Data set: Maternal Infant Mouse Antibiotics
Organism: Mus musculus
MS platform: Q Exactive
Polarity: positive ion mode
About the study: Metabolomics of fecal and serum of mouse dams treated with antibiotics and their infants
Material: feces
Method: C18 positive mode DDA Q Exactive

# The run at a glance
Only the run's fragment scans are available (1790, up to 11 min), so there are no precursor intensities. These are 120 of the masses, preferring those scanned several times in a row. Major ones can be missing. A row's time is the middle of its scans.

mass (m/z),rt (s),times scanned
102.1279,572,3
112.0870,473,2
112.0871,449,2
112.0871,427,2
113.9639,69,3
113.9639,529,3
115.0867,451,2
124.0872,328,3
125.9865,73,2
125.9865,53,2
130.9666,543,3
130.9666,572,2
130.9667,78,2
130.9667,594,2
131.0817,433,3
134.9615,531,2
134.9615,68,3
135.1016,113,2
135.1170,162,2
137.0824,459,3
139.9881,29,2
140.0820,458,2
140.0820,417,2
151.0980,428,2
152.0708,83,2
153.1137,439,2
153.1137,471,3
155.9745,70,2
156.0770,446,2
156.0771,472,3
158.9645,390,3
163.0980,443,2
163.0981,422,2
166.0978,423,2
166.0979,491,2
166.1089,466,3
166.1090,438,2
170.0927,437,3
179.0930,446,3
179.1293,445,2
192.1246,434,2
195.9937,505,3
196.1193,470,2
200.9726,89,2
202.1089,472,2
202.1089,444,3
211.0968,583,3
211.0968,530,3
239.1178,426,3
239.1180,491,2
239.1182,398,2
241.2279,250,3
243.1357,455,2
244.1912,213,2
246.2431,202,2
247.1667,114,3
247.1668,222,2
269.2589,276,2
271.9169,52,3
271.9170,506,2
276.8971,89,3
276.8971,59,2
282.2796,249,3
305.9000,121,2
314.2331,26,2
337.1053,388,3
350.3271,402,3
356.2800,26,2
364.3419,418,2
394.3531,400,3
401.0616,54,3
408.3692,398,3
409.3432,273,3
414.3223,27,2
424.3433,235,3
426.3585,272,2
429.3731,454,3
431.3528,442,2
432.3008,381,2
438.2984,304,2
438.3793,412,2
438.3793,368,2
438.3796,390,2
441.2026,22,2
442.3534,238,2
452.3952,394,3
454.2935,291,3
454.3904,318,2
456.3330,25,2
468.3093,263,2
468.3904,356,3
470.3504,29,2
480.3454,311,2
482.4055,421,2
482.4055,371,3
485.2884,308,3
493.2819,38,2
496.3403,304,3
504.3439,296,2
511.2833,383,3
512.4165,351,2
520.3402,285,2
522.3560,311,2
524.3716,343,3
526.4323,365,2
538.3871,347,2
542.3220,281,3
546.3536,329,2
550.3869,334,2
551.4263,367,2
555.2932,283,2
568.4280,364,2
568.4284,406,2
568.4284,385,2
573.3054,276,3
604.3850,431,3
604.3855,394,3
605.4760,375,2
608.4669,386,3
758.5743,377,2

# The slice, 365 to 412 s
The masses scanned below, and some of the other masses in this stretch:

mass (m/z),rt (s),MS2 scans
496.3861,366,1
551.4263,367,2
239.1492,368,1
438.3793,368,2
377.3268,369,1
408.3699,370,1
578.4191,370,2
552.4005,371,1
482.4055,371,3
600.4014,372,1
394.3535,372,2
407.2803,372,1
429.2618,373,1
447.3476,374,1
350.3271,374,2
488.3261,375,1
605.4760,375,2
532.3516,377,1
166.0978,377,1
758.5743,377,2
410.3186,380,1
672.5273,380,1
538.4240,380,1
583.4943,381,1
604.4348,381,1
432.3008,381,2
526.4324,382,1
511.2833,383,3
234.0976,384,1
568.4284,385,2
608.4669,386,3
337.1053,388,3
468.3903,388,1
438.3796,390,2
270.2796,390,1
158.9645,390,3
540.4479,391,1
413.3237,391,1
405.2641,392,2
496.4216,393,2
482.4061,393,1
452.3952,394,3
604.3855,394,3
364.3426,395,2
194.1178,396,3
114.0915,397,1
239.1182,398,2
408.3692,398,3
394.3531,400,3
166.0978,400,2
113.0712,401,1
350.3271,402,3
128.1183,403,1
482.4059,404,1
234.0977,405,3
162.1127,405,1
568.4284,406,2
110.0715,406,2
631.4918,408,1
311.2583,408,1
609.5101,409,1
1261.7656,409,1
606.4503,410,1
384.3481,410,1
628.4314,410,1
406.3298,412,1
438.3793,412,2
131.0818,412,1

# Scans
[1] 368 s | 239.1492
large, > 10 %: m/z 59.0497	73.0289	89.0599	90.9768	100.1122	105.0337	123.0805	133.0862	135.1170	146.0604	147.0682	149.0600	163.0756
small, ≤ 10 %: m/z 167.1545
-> C10H23O6+; most likely C10H22O6 as [M+H]+. No structure assigned.
Chance of each structure for C10H22O6 [M+H]+: pentaethylene glycol, OCCOCCOCCOCCOCCO, p=0.29; not listed, p=0.71
Fragment ions: 133.0862: C6H13O3+; 123.0805: C8H11O+; 105.0337: C7H5O+; 89.0599: C4H9O2+; 73.0289: C3H5O2+; 59.0497: C3H7O+

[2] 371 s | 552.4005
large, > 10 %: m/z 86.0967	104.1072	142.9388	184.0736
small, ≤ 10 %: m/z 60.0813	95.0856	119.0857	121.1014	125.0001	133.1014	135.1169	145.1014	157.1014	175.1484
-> C28H59NO7P+; most likely C28H58NO7P as [M+H]+. No structure assigned. Class: Glycerophospholipids.
Fragment ions: 184.0736: C5H15NO4P+; 175.1484: C13H19+; 157.1014: C12H13+; 145.1014: C11H13+; 135.1169: C10H15+; 133.1014: C10H13+; 125.0001: C2H6O4P+; 121.1014: C9H13+; 119.0857: C9H11+; 104.1072: C5H14NO+; 95.0856: C7H11+; 86.0967: C5H12N+; 60.0813: C3H10N+

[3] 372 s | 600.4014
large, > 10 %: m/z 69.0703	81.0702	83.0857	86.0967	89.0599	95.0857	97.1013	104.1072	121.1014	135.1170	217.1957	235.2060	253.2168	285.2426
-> A weak lead: LPC 22:1, C30H60NO7P, [M+Na]+. Another ion of the same compound would help confirm this.
Fragment ions: 285.2426: C17H33O3+; 253.2168: C16H29O2+; 235.2060: C16H27O+; 217.1957: C16H25+; 135.1170: C10H15+; 121.1014: C9H13+; 104.1072: C5H14NO+; 97.1013: C7H13+; 95.0857: C7H11+; 86.0967: C5H12N+; 83.0857: C6H11+; 81.0702: C6H9+; 69.0703: C5H9+

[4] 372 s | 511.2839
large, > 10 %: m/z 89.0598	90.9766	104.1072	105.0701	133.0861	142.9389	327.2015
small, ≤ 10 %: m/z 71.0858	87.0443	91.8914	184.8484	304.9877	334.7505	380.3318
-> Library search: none. No formula scored well. Fragments with one fitting formula: 133.0861 C6H13O3+, 105.0701 C8H9+, 104.1072 C5H14NO+, 89.0598 C4H9O2+, 87.0443 C4H7O2+, 71.0858 C5H11+. Possible markers: 133.0861 (polyethylene glycol unit), 89.0598 (polyethylene glycol unit).

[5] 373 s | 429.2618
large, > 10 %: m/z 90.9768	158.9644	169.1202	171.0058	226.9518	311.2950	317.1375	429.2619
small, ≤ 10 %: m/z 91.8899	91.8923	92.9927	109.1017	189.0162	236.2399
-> C24H38NaO5+; most likely C24H38O5 as [M+Na]+. No structure assigned. Some main peaks are unassigned, so the spectrum may be mixed.

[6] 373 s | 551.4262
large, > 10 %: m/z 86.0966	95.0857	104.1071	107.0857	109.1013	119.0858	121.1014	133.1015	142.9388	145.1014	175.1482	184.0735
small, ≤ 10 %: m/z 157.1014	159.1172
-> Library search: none. No formula scored well. Fragments with one fitting formula: 159.1172 C12H15+, 157.1014 C12H13+, 145.1014 C11H13+, 133.1015 C10H13+, 121.1014 C9H13+, 119.0858 C9H11+, 109.1013 C8H13+, 107.0857 C8H11+, 104.1071 C5H14NO+, 95.0857 C7H11+, 86.0966 C5H12N+. Possible markers: 104.1071 (choline).

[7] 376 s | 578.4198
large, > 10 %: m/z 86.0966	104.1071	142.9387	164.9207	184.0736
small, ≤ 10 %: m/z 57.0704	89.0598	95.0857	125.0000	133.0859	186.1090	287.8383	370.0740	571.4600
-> Elutes with scan 3, and together they fit one molecule, C30H60NO7P, as [M+Na]+ there and [M+H]+ here. lysophosphatidylcholine; LPC 22:1; C30H60NO7P; [M+H]+. Double-bond position and branching are not determined.
Fragment ions: 184.0736: C5H15NO4P+; 125.0000: C2H6O4P+; 104.1071: C5H14NO+; 86.0966: C5H12N+

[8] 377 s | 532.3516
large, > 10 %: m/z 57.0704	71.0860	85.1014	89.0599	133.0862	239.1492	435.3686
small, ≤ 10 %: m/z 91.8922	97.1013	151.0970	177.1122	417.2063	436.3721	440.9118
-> Tentatively CCCCCCCCCCCCCCOCCOCCOCCOCCOCCOS(=O)(=O)O or a related isomer (C24H50O9S, [M+NH4]+).
Fragment ions: 435.3686: C24H51O6+ (H3NO3S lost); 239.1492: C10H23O6+; 177.1122: C8H17O4+; 151.0970: C6H15O4+; 133.0862: C6H13O3+; 97.1013: C7H13+; 89.0599: C4H9O2+; 85.1014: C6H13+; 71.0860: C5H11+; 57.0704: C4H9+

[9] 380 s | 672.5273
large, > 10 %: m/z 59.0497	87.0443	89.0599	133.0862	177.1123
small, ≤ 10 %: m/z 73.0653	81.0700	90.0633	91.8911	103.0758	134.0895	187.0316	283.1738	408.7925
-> C34H74NO11+; most likely C34H70O11 as [M+NH4]+. No structure assigned.
Chance of each structure for C34H70O11 [M+NH4]+: CCCCCCCCCCCCCCOCCOCCOCCOCCOCCOCCOCCOCCOCCOCCO, p=0.28; CCCCCCCCCCCCC(C)OCCOCCOCCOCCOCCOCCOCCOCCOCCOCCO (in silico), p=0.05; not listed, p=0.67
Fragment ions: 177.1123: C8H17O4+; 133.0862: C6H13O3+; 89.0599: C4H9O2+; 87.0443: C4H7O2+; 59.0497: C3H7O+

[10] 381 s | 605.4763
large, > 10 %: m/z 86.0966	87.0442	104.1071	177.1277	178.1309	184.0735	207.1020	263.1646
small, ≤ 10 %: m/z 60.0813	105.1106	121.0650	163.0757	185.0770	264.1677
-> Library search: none. No formula scored well. Fragments with one fitting formula: 121.0650 C8H9O+, 104.1071 C5H14NO+, 87.0442 C4H7O2+, 86.0966 C5H12N+, 60.0813 C3H10N+. Possible markers: 104.1071 (choline).

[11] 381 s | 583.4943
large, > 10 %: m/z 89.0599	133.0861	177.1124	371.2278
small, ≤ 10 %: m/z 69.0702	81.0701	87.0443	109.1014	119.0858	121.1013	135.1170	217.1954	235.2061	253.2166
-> Tentative composition C35H67O6+. Another ion of the same compound would help confirm this.
Fragment ions: 253.2166: C16H29O2+; 235.2061: C16H27O+; 217.1954: C16H25+; 135.1170: C10H15+; 121.1013: C9H13+; 119.0858: C9H11+; 109.1014: C8H13+; 87.0443: C4H7O2+; 81.0701: C6H9+; 69.0702: C5H9+

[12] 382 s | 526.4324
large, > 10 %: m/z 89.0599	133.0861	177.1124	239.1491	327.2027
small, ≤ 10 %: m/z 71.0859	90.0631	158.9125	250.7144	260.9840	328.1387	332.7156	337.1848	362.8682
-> C27H60NO8+; most likely C27H56O8 as [M+NH4]+. No structure assigned.
Chance of each structure for C27H56O8 [M+NH4]+: CCCCCCCCCCCCCOCCOCCOCCOCCOCCOCCOCCO, p=0.19; CCCCCCCCCCCC(C)OCCOCCOCCOCCOCCOCCOCCO (in silico), p=0.10; not listed, p=0.71
Fragment ions: 327.2027: C14H31O8+; 239.1491: C10H23O6+; 71.0859: C5H11+

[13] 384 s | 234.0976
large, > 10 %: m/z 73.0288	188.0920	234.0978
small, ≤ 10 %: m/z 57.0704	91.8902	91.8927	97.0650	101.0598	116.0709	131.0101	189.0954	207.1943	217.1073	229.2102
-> The ion is C9H16NO6+.
Chance of each structure for C9H15NO6 [M+H]+: 2-[bis(2-formyloxyethyl)amino]ethyl formate, O=COCCN(CCOC=O)CCOC=O, p=0.42; 3-[bis(2-formyloxyethyl)amino]propanoic acid, O=COCCN(CCOC=O)CCC(=O)O, p=0.05; 3-[bis(2-carboxyethyl)amino]propanoic acid, O=C(O)CCN(CCC(=O)O)CCC(=O)O, p=0.04; not listed, p=0.49
Fragment ions: 234.0978: precursor; 188.0920: C8H14NO4+ (CH2O2 lost); 116.0709: C5H10NO2+; 101.0598: C5H9O2+; 73.0288: C3H5O2+

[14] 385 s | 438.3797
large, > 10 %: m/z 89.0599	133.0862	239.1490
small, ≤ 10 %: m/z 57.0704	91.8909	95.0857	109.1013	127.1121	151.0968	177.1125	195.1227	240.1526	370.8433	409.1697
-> C23H52NO6+; most likely C23H48O6 as [M+NH4]+. No structure assigned.
Chance of each structure for C23H48O6 [M+NH4]+: 2-[2-[2-[2-(2-tridecoxyethoxy)ethoxy]ethoxy]ethoxy]ethanol, CCCCCCCCCCCCCOCCOCCOCCOCCOCCO, p=0.22; CCCCCCCCCCCC(C)OCCOCCOCCOCCOCCO (in silico), p=0.05; not listed, p=0.73
Fragment ions: 239.1490: C10H23O6+; 151.0968: C6H15O4+

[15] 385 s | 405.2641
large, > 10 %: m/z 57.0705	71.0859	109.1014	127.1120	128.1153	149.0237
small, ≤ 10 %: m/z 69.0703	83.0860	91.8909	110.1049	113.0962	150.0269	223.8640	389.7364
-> C24H37O5+; most likely C24H36O5 as [M+H]+. No structure assigned. Class: Benzene and substituted derivatives.
Fragment ions: 149.0237: C8H5O3+; 127.1120: C8H15O+; 109.1014: C8H13+; 71.0859: C5H11+; 69.0703: C5H9+; 57.0705: C4H9+

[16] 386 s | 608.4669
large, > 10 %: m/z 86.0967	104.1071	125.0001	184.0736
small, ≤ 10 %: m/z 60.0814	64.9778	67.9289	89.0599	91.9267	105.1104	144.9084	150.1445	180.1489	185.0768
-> Level 3: LPC 24:0 | C32H66NO7P | [M+H]+.
Fragment ions: 184.0736: C5H15NO4P+; 125.0001: C2H6O4P+; 104.1071: C5H14NO+; 86.0967: C5H12N+; 60.0814: C3H10N+

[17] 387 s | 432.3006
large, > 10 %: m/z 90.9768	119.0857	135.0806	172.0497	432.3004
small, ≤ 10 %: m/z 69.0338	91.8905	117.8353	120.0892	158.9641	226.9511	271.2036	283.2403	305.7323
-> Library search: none. No formula scored well. Fragments with one fitting formula: 135.0806 C9H11O+, 119.0857 C9H11+, 69.0338 C4H5O+.

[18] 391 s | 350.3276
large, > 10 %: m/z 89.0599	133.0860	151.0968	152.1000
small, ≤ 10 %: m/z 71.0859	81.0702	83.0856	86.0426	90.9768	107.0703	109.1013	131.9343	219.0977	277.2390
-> C19H44NO4+; most likely C19H40O4 as [M+NH4]+. No structure assigned. Class: Organooxygen compounds.
Chance of each structure for C19H40O4 [M+NH4]+: 2-[2-(2-tridecoxyethoxy)ethoxy]ethanol, CCCCCCCCCCCCCOCCOCCOCCO, p=0.50; 2-[2-(2-tridecan-2-yloxyethoxy)ethoxy]ethanol, CCCCCCCCCCCC(C)OCCOCCOCCO, p=0.09; not listed, p=0.41
Fragment ions: 151.0968: C6H15O4+; 109.1013: C8H13+; 107.0703: C4H11O3+; 81.0702: C6H9+; 71.0859: C5H11+

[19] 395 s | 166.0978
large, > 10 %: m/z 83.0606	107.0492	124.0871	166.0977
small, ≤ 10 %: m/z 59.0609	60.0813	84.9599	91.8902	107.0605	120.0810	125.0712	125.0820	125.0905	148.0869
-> C8H12N3O+; most likely C8H11N3O as [M+H]+. No structure assigned.
Fragment ions: 166.0977: precursor; 125.0712: C6H9N2O+ (C2H3N lost); 124.0871: C6H10N3+ (C2H2O lost); 107.0492: C7H7O+ (CH5N3 lost); 83.0606: C4H7N2+ (C4H5NO lost); 59.0609: C2H7N2+

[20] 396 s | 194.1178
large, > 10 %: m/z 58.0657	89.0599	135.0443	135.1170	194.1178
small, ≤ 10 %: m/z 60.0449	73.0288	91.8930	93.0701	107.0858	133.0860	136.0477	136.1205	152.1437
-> Tentative composition C11H16NO2+.
Fragment ions: 194.1178: precursor; 135.1170: C10H15+ (CHNO2 lost); 135.0443: C8H7O2+ (C3H9N lost); 107.0858: C8H11+ (C3H5NO2 lost); 93.0701: C7H9+; 73.0288: C3H5O2+; 60.0449: C2H6NO+; 58.0657: C3H8N+

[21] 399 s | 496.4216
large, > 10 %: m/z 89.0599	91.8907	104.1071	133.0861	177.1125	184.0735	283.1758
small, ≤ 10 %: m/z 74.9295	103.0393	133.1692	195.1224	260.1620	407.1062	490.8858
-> The ion is C26H58NO7+.
Fragment ions: 283.1758: C12H27O7+; 195.1224: C8H19O5+; 103.0393: C4H7O3+

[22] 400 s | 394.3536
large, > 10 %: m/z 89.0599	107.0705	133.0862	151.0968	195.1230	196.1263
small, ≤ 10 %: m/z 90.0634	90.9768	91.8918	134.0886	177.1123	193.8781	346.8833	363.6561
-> C21H48NO5+; most likely C21H44O5 as [M+NH4]+. No structure assigned.
Chance of each structure for C21H44O5 [M+NH4]+: 2-[2-[2-(2-tridecoxyethoxy)ethoxy]ethoxy]ethanol, CCCCCCCCCCCCCOCCOCCOCCOCCO, p=0.13; 2-[2-[2-(2-tridecan-7-yloxyethoxy)ethoxy]ethoxy]ethanol, CCCCCCC(CCCCCC)OCCOCCOCCOCCO, p=0.06; CCCCCCCCCCCC(C)OCCOCCOCCOCCO (in silico), p=0.04; not listed, p=0.77
Fragment ions: 195.1230: C8H19O5+; 151.0968: C6H15O4+; 107.0705: C4H11O3+

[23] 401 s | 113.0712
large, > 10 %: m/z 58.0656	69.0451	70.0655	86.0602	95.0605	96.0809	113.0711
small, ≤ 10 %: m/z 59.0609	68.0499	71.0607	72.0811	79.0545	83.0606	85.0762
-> C5H9N2O+; most likely C5H8N2O as [M+H]+. No structure assigned.
Chance of each structure for C5H8N2O [M+H]+: OCCn1ccnc1, p=0.14; not listed, p=0.86
Fragment ions: 113.0711: precursor; 95.0605: C5H7N2+ (H2O lost); 86.0602: C4H8NO+ (HCN lost); 85.0762: C4H9N2+ (CO lost); 83.0606: C4H7N2+ (CH2O lost); 71.0607: C3H7N2+ (C2H2O lost); 70.0655: C4H8N+ (HNCO lost); 69.0451: C3H5N2+ (C2H4O lost); 68.0499: C4H6N+ (CH3NO lost); 59.0609: C2H7N2+ (C3H2O lost); 58.0656: C3H8N+ (C2HNO lost)

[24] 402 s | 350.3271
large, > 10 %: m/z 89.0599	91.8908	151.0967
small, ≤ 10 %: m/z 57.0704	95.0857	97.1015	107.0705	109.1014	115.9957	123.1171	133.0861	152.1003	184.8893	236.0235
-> C19H44NO4+; most likely C19H40O4 as [M+NH4]+. No structure assigned. Class: Organooxygen compounds.
Chance of each structure for C19H40O4 [M+NH4]+: 2-[2-(2-tridecoxyethoxy)ethoxy]ethanol, CCCCCCCCCCCCCOCCOCCOCCO, p=0.50; 2-[2-(2-tridecan-2-yloxyethoxy)ethoxy]ethanol, CCCCCCCCCCCC(C)OCCOCCOCCO, p=0.09; not listed, p=0.41
Fragment ions: 151.0967: C6H15O4+; 109.1014: C8H13+; 107.0705: C4H11O3+; 57.0704: C4H9+

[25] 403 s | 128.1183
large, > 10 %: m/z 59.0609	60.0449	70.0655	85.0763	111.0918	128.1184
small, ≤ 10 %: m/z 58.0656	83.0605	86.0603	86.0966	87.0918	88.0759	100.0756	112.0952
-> The ion is C6H14N3+.
Chance of each structure for C6H13N3 [M+H]+: 2-(2-methyl-4,5-dihydroimidazol-1-yl)ethanamine, CC1=NCCN1CCN, p=0.10; not listed, p=0.90
Fragment ions: 128.1184: precursor; 111.0918: C6H11N2+ (NH3 lost); 87.0918: C4H11N2+ (C2H3N lost); 85.0763: C4H9N2+ (C2H5N lost); 83.0605: C4H7N2+ (C2H7N lost); 70.0655: C4H8N+ (C2H6N2 lost); 59.0609: C2H7N2+ (C4H7N lost); 58.0656: C3H8N+ (C3H6N2 lost)

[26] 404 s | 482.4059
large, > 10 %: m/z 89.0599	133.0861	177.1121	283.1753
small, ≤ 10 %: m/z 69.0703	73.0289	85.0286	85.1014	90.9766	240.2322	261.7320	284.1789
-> C25H56NO7+; most likely C25H52O7 as [M+NH4]+. No structure assigned.
Chance of each structure for C25H52O7 [M+NH4]+: CCCCCCCCCCCCCOCCOCCOCCOCCOCCOCCO, p=0.28; CCCCCCCCCCCC(C)OCCOCCOCCOCCOCCOCCO (in silico), p=0.06; not listed, p=0.66
Fragment ions: 283.1753: C12H27O7+; 240.2322: C15H30NO+; 85.0286: C4H5O2+

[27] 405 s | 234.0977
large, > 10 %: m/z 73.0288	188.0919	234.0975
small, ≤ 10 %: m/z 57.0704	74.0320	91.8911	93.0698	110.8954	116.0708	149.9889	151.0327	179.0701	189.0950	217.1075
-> The ion is C9H16NO6+. Class: Carboxylic acids and derivatives.
Chance of each structure for C9H15NO6 [M+H]+: 2-[bis(2-formyloxyethyl)amino]ethyl formate, O=COCCN(CCOC=O)CCOC=O, p=0.42; 3-[bis(2-formyloxyethyl)amino]propanoic acid, O=COCCN(CCOC=O)CCC(=O)O, p=0.05; 3-[bis(2-carboxyethyl)amino]propanoic acid, O=C(O)CCN(CCC(=O)O)CCC(=O)O, p=0.04; not listed, p=0.49
Fragment ions: 234.0975: precursor; 188.0919: C8H14NO4+ (CH2O2 lost); 116.0708: C5H10NO2+; 73.0288: C3H5O2+

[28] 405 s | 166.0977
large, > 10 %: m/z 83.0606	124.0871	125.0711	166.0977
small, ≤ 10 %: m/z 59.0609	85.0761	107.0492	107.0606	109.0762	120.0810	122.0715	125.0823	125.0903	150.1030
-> The ion is C8H12N3O+.
Fragment ions: 166.0977: precursor; 125.0711: C6H9N2O+ (C2H3N lost); 124.0871: C6H10N3+ (C2H2O lost); 109.0762: C6H9N2+ (C2H3NO lost); 107.0606: C6H7N2+ (C2H5NO lost); 107.0492: C7H7O+ (CH5N3 lost); 83.0606: C4H7N2+ (C4H5NO lost); 59.0609: C2H7N2+

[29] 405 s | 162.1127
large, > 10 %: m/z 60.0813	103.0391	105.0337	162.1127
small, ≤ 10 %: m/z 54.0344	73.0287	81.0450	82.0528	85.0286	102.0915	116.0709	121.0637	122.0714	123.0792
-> The ion is C7H16NO3+.

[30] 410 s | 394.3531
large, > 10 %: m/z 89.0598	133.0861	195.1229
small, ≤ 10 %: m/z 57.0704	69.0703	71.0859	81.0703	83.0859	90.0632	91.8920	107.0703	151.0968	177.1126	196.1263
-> C21H48NO5+; most likely C21H44O5 as [M+NH4]+. No structure assigned.
Chance of each structure for C21H44O5 [M+NH4]+: 2-[2-[2-(2-tridecoxyethoxy)ethoxy]ethoxy]ethanol, CCCCCCCCCCCCCOCCOCCOCCOCCO, p=0.13; 2-[2-[2-(2-tridecan-7-yloxyethoxy)ethoxy]ethoxy]ethanol, CCCCCCC(CCCCCC)OCCOCCOCCOCCO, p=0.06; CCCCCCCCCCCC(C)OCCOCCOCCOCCO (in silico), p=0.04; not listed, p=0.77
Fragment ions: 195.1229: C8H19O5+; 151.0968: C6H15O4+; 107.0703: C4H11O3+; 81.0703: C6H9+; 71.0859: C5H11+; 69.0703: C5H9+; 57.0704: C4H9+

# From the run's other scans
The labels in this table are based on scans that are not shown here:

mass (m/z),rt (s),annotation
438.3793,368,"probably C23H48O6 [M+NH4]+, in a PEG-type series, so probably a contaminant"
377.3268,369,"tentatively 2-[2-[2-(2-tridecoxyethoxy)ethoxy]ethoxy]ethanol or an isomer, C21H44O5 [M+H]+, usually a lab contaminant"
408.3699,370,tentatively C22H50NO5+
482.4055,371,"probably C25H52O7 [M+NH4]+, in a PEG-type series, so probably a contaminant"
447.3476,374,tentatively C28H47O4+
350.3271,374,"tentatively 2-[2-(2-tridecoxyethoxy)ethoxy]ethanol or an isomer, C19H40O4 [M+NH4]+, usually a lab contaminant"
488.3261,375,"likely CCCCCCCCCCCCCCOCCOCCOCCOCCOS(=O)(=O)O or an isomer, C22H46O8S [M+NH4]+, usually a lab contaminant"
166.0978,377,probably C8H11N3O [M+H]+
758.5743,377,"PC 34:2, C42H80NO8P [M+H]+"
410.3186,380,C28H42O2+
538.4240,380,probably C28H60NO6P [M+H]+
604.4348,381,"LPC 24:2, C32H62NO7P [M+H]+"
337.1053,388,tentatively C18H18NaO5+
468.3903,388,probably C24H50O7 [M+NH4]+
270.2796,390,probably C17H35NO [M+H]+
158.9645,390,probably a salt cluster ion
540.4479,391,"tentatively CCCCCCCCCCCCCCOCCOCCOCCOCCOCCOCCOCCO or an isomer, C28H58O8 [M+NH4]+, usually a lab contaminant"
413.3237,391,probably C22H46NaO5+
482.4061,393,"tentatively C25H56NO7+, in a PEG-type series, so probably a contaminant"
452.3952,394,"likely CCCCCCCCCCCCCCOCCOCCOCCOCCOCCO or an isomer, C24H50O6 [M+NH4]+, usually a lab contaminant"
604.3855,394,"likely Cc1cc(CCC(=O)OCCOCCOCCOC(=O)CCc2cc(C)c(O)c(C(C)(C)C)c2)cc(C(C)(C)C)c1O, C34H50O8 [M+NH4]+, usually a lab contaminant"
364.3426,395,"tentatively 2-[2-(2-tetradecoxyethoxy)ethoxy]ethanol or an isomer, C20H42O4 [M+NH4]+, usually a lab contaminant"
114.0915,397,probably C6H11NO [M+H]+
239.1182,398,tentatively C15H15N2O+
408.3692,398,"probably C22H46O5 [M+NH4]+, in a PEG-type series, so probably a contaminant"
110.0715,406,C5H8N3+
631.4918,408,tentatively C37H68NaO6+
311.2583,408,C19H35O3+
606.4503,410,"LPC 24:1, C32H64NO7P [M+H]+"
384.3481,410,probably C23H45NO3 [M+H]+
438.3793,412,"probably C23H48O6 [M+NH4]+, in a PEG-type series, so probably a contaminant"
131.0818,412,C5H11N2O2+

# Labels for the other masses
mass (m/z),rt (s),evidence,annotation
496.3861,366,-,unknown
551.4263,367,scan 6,unknown
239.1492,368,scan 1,probably C10H22O6 [M+H]+
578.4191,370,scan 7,"LPC 22:1, C30H60NO7P [M+H]+"
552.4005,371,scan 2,probably C28H58NO7P [M+H]+
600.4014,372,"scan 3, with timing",probably [M+Na]+ of the molecule that gives 578.4191 (LPC 22:1)
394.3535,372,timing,"probably [M+NH4]+ of the molecule that gives 377.3268 (C21H44O5), usually a lab contaminant"
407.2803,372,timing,probably [M+H]+ of the molecule that gives 429.2618 (C24H38O5)
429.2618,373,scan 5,probably C24H38O5 [M+Na]+ (the spectrum may be mixed)
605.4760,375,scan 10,unknown
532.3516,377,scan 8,"tentatively CCCCCCCCCCCCCCOCCOCCOCCOCCOCCOS(=O)(=O)O or an isomer, C24H50O9S [M+NH4]+, usually a lab contaminant"
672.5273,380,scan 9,"probably C34H70O11 [M+NH4]+, in a PEG-type series, so probably a contaminant"
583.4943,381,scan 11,tentatively C35H67O6+
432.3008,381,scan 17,unknown
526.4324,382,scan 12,"probably C27H56O8 [M+NH4]+, in a PEG-type series, so probably a contaminant"
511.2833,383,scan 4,unknown
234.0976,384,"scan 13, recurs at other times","C9H16NO6+ (perhaps background, or a peak's tail)"
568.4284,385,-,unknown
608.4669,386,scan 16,"LPC 24:0, C32H66NO7P [M+H]+"
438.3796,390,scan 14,"probably C23H48O6 [M+NH4]+, in a PEG-type series, so probably a contaminant"
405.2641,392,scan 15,probably C24H36O5 [M+H]+
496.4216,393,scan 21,"C26H58NO7+, in a PEG-type series, so probably a contaminant"
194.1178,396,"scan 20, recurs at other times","tentatively C11H16NO2+ (perhaps background, or a peak's tail)"
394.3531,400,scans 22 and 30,"probably C21H44O5 [M+NH4]+, in a PEG-type series, so probably a contaminant"
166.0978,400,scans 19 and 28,probably C8H11N3O [M+H]+
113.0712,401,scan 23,probably C5H8N2O [M+H]+
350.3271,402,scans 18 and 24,"probably C19H40O4 [M+NH4]+, in a PEG-type series, so probably a contaminant"
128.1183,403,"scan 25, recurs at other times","C6H14N3+ (perhaps background, or a peak's tail)"
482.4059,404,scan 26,"probably C25H52O7 [M+NH4]+, in a PEG-type series, so probably a contaminant"
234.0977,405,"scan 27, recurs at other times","C9H16NO6+ (perhaps background, or a peak's tail)"
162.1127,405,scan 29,probably C7H16NO3+
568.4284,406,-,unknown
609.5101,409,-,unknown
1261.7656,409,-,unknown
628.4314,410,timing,probably [M+Na]+ of the molecule that gives 606.4503 (LPC 24:1)
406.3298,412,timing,probably [M+Na]+ of the molecule that gives 384.3481 (C23H45NO3)

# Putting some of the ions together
- At 369 s, 2 masses probably come from one molecule, tentatively 2-[2-[2-(2-tridecoxyethoxy)ethoxy]ethoxy]ethanol or an isomer (C21H44O5), usually a lab contaminant: 377.3268 [M+H]+ and 394.3535 [M+NH4]+.
- At 370 s, 2 masses probably come from one molecule, LPC 22:1 (C30H60NO7P): 578.4191 [M+H]+ and 600.4014 [M+Na]+.
- At 373 s, 2 masses probably come from one molecule, C24H38O5: 429.2618 [M+Na]+ and 407.2803 [M+H]+.
- At 410 s, 2 masses probably come from one molecule, LPC 24:1 (C32H64NO7P): 606.4503 [M+H]+ and 628.4314 [M+Na]+.
- At 410 s, 2 masses probably come from one molecule, C23H45NO3: 384.3481 [M+H]+ and 406.3298 [M+Na]+.